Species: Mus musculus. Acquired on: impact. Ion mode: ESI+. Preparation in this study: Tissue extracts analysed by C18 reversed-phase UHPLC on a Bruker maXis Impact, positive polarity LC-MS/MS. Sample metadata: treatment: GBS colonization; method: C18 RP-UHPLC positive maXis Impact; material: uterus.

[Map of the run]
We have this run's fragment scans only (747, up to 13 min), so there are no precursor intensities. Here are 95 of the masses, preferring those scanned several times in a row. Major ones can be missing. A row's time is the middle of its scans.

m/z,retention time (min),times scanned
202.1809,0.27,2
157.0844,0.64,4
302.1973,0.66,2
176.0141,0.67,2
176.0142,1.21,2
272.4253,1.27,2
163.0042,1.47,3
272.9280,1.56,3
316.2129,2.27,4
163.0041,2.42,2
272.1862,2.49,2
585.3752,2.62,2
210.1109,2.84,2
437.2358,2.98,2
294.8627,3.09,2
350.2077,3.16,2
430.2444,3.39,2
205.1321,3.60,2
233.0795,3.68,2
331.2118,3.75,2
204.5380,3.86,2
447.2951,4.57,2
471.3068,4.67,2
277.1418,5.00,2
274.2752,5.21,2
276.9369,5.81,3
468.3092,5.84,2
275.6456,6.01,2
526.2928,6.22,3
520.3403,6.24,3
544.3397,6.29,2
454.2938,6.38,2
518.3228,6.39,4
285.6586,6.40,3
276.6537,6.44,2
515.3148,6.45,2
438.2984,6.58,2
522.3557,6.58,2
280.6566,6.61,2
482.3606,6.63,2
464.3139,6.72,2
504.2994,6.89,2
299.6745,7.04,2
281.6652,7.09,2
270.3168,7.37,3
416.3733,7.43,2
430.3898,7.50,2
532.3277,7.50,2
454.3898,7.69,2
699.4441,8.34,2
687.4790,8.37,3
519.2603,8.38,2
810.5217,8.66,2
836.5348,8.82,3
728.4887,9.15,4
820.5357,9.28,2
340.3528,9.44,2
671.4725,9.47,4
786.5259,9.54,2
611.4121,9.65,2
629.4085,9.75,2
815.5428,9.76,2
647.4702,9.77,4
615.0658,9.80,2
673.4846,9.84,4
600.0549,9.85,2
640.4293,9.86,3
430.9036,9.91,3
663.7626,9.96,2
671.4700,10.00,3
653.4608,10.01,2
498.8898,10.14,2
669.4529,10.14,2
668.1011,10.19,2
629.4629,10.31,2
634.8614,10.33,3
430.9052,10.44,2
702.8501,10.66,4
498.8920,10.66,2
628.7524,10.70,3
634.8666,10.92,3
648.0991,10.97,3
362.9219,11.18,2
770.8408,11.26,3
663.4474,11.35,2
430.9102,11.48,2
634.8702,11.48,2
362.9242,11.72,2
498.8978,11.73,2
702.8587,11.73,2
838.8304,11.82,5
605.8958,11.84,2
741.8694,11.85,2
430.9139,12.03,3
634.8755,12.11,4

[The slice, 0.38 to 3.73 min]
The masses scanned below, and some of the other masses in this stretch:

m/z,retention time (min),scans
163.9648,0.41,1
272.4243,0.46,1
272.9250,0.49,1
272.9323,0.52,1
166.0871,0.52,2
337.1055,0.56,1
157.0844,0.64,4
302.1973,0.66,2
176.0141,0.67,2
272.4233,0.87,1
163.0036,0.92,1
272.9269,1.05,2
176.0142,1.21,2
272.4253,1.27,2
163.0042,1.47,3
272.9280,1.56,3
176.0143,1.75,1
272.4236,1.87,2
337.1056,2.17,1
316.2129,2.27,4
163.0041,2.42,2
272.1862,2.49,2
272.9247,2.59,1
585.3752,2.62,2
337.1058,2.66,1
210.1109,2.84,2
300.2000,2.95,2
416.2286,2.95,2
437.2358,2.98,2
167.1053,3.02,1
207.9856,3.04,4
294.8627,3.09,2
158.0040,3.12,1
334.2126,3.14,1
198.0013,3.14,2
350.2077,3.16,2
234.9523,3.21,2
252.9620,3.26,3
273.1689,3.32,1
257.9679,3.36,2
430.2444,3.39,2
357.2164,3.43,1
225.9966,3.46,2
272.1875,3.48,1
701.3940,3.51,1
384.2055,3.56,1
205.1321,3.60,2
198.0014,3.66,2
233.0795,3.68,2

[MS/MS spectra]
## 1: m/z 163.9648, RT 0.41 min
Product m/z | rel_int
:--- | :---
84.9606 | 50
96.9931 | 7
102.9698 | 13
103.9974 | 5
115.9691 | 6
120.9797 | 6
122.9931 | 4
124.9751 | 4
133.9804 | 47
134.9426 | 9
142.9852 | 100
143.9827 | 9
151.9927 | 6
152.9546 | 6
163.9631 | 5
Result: Likely inorganic or metal-containing ion. (p = 0.80)

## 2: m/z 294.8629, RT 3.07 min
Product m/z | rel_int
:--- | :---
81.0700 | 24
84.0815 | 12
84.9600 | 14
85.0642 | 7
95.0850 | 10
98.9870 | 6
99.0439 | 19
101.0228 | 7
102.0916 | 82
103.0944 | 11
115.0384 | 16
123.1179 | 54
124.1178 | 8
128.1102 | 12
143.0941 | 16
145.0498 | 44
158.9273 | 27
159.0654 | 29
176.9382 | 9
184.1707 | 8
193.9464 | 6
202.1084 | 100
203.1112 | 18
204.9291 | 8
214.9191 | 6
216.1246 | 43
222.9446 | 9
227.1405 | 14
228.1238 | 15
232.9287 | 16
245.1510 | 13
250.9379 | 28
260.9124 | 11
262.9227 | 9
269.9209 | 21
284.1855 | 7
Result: Unassigned.

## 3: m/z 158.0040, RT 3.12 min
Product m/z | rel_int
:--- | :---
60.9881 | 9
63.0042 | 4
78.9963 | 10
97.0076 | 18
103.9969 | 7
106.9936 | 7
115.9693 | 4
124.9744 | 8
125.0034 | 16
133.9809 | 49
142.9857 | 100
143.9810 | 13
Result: Likely inorganic or metal-containing ion. (p = 0.80)

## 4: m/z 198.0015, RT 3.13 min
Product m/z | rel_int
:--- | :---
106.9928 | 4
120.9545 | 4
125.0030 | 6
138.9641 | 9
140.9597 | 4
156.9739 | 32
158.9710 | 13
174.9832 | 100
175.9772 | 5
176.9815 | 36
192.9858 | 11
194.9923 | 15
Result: Likely inorganic or metal-containing ion. (p = 0.80)

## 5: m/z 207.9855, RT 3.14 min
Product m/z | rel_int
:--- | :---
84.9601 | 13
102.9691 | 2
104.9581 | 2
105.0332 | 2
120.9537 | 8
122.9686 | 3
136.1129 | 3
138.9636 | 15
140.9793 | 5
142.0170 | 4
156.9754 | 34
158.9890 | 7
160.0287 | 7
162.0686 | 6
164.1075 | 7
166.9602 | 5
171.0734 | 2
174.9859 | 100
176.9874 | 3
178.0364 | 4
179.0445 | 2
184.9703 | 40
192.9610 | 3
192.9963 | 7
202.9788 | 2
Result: Likely inorganic or metal-containing ion. (p = 0.80)

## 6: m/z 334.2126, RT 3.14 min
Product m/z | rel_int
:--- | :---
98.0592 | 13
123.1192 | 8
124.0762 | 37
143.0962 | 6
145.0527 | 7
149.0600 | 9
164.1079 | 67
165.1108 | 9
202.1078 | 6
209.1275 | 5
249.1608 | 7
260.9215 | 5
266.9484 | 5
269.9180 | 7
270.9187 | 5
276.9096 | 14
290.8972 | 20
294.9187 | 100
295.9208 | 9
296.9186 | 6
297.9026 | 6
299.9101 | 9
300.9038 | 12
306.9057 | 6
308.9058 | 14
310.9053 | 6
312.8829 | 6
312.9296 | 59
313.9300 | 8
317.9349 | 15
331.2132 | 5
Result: Composition C18H28N3O3+; not identified further. A better scan would help confirm this. Some main peaks are unassigned, so the spectrum may be mixed.

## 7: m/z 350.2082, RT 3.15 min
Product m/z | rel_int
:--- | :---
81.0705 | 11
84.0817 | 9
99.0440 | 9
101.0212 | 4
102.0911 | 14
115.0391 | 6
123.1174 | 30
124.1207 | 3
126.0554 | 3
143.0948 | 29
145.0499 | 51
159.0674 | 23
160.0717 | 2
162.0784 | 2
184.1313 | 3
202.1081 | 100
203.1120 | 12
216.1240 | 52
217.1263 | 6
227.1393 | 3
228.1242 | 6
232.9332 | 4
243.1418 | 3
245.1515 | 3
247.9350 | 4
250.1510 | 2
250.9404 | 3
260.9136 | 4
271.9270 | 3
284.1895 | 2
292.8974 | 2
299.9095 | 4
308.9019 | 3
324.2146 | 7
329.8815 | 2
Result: Ion C18H28N3O4+, likely [M+H]+ of C18H27N3O4; structure open. A better scan would help confirm this. (p = 0.72).
Ranked candidates for C18H27N3O4 [M+H]+: Leu-Ala-Phe, CC(C)CC(N)C(=O)NC(C)C(=O)NC(Cc1ccccc1)C(=O)O, p=6%; Phe-Ala-Ile, CCC(C)C(NC(=O)C(C)NC(=O)C(N)Cc1ccccc1)C(=O)O, p=6%; Phe-Ile-Ala, CCC(C)C(NC(=O)C(N)Cc1ccccc1)C(=O)NC(C)C(=O)O, p=4%; Ala-Phe-Leu, CC(C)CC(NC(=O)C(Cc1ccccc1)NC(=O)C(C)N)C(=O)O, p=4%; Phe-Leu-Ala, CC(C)CC(NC(=O)C(N)Cc1ccccc1)C(=O)NC(C)C(=O)O, p=4%; not listed, p=76%
Peak assignments: 81.0705 = C6H9+; 84.0817 = C5H10N+; 99.0440 = C5H7O2+; 102.0911 = C5H12NO+; 115.0391 = C5H7O3+; 123.1174 = C9H15+; 145.0499 = C6H9O4+; 202.1081 = C9H16NO4+; 216.1240 = C10H18NO4+; 228.1242 = C11H18NO4+

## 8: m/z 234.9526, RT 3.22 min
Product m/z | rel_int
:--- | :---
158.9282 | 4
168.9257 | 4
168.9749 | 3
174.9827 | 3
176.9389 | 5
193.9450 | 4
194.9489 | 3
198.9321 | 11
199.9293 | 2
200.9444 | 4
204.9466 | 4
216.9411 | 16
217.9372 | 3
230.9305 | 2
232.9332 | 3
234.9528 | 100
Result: Likely inorganic or metal-containing ion. (p = 0.80)

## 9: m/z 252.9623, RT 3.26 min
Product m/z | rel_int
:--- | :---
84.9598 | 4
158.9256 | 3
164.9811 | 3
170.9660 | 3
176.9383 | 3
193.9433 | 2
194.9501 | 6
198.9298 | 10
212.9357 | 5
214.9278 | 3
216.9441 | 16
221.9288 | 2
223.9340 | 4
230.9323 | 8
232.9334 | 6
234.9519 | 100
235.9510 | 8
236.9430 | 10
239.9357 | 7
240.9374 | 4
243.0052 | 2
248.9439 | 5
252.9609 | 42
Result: Likely inorganic or metal-containing ion. (p = 0.80)

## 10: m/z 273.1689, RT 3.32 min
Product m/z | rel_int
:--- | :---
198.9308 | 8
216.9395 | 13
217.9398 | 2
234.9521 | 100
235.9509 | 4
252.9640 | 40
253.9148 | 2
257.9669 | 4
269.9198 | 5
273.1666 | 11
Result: Likely inorganic or metal-containing ion. (p = 0.80)

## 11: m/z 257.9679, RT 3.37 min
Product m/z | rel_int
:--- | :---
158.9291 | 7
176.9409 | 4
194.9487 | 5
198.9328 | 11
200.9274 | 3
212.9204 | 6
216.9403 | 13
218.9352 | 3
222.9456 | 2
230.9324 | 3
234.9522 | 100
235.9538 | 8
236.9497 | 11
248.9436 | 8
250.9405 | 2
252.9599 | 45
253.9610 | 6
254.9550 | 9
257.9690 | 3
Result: Likely inorganic or metal-containing ion. (p = 0.80)

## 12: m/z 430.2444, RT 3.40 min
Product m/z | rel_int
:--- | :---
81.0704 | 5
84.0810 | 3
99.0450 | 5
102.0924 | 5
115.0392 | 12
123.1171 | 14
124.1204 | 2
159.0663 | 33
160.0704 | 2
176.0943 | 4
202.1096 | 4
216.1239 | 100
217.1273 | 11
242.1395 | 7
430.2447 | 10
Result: Likely COC(=O)CCC(=O)OCCN1C(C)(C)CC(OC(=O)CCC(=O)OC)CC1(C)C (C21H35NO8, [M+H]+). (p = 0.78). Likely class: Carboxylic acids and derivatives.
Ranked candidates for C21H35NO8 [M+H]+: COC(=O)CCC(=O)OCCN1C(C)(C)CC(OC(=O)CCC(=O)OC)CC1(C)C, p=78%; not listed, p=22%
Peak assignments: 81.0704 = C6H9+; 99.0450 = C5H7O2+; 102.0924 = C5H12NO+; 115.0392 = C5H7O3+ (piece *C(=O)CCC(=O)OC); 123.1171 = C9H15+; 159.0663 = C7H11O4+ (piece *CCOC(=O)CCC(=O)OC); 216.1239 = C10H18NO4+; 242.1395 = C12H20NO4+; 430.2447 = C21H36NO8+ (precursor)

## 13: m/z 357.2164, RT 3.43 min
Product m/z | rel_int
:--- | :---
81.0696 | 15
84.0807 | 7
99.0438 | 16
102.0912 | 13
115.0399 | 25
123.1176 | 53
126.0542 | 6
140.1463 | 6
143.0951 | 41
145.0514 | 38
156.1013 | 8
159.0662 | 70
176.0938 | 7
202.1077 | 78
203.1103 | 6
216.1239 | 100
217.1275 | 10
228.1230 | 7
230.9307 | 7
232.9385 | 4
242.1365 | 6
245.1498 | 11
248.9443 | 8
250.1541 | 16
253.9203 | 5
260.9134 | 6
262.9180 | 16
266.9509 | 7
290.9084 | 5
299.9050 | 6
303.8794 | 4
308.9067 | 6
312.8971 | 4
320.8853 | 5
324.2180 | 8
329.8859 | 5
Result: Reads as magnesium adduct ion (MgC17H34N2O2Cl+). (p = 0.51)

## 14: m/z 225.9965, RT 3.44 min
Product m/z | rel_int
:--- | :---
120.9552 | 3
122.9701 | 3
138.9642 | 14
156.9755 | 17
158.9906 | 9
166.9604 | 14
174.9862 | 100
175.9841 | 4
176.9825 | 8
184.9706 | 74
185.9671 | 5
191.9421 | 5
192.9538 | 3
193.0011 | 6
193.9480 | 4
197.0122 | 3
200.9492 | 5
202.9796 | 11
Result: Likely inorganic or metal-containing ion. (p = 0.80)

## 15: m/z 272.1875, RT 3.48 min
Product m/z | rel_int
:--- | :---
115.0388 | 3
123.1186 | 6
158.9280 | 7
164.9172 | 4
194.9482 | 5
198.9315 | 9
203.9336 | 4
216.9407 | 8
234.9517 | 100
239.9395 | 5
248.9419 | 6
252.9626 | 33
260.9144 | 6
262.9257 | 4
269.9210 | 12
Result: Likely inorganic or metal-containing ion. (p = 0.80)

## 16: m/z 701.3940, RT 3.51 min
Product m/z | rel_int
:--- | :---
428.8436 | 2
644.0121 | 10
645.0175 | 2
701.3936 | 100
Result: Composition C30H62NaO16+; not identified further. This ion alone may not settle the call.

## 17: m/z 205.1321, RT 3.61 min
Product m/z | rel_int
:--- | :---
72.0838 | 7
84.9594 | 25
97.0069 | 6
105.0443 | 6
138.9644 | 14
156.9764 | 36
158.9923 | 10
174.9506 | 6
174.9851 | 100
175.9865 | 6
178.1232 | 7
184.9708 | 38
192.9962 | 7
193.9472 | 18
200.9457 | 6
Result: Likely inorganic or metal-containing ion. (p = 0.80)

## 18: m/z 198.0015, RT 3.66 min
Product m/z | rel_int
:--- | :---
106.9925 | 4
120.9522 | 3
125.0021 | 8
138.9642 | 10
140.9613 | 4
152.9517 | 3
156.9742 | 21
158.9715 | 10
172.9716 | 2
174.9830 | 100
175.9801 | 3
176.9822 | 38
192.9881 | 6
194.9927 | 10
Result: Likely inorganic or metal-containing ion. (p = 0.80)

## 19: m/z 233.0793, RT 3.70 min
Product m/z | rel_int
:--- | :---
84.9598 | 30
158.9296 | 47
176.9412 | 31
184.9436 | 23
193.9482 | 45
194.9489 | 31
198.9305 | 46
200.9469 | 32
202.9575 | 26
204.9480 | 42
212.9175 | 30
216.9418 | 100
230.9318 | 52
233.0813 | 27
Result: Likely inorganic or metal-containing ion. (p = 0.80)

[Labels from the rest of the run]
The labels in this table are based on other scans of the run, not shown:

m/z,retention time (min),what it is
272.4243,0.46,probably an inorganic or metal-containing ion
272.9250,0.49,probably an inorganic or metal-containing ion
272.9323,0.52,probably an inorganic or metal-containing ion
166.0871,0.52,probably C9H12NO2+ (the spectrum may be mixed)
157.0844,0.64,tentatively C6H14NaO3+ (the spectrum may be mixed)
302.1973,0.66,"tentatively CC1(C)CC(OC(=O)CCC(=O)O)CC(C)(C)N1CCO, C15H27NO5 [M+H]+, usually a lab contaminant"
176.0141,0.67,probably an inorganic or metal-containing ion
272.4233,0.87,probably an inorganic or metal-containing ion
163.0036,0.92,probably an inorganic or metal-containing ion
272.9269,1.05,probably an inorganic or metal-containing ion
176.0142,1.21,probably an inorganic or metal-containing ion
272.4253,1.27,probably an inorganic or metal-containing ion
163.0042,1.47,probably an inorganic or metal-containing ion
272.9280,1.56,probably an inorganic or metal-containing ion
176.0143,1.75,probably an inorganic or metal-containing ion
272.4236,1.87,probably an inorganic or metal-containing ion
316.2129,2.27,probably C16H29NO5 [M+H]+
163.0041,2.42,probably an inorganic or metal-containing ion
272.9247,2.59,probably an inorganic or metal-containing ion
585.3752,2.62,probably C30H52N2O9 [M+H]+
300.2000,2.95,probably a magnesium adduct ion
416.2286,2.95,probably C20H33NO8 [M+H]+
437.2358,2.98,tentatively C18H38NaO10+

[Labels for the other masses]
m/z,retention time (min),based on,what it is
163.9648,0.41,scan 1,probably an inorganic or metal-containing ion
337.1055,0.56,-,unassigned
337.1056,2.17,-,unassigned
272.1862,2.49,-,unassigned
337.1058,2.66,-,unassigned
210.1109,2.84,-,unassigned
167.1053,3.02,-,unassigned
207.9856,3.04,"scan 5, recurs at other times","probably an inorganic or metal-containing ion (perhaps background, or a peak's tail)"
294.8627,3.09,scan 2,unassigned
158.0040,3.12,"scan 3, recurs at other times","probably an inorganic or metal-containing ion (perhaps background, or a peak's tail)"
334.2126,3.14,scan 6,probably C18H28N3O3+ (the spectrum may be mixed)
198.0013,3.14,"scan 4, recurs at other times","probably an inorganic or metal-containing ion (perhaps background, or a peak's tail)"
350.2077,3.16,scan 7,probably C18H27N3O4 [M+H]+
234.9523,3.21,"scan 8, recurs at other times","probably an inorganic or metal-containing ion (perhaps background, or a peak's tail)"
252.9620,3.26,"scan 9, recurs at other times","probably an inorganic or metal-containing ion (perhaps background, or a peak's tail)"
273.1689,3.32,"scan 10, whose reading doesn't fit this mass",unassigned
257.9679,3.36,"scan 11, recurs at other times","probably an inorganic or metal-containing ion (perhaps background, or a peak's tail)"
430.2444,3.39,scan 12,"likely COC(=O)CCC(=O)OCCN1C(C)(C)CC(OC(=O)CCC(=O)OC)CC1(C)C, C21H35NO8 [M+H]+, usually a lab contaminant"
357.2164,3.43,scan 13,probably a magnesium adduct ion
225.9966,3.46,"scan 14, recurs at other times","probably an inorganic or metal-containing ion (perhaps background, or a peak's tail)"
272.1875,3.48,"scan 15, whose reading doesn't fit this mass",unassigned
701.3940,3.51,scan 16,probably C30H62NaO16+
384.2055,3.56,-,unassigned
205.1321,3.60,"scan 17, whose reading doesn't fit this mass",unassigned
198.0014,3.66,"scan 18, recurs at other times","probably an inorganic or metal-containing ion (perhaps background, or a peak's tail)"
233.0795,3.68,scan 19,probably an inorganic or metal-containing ion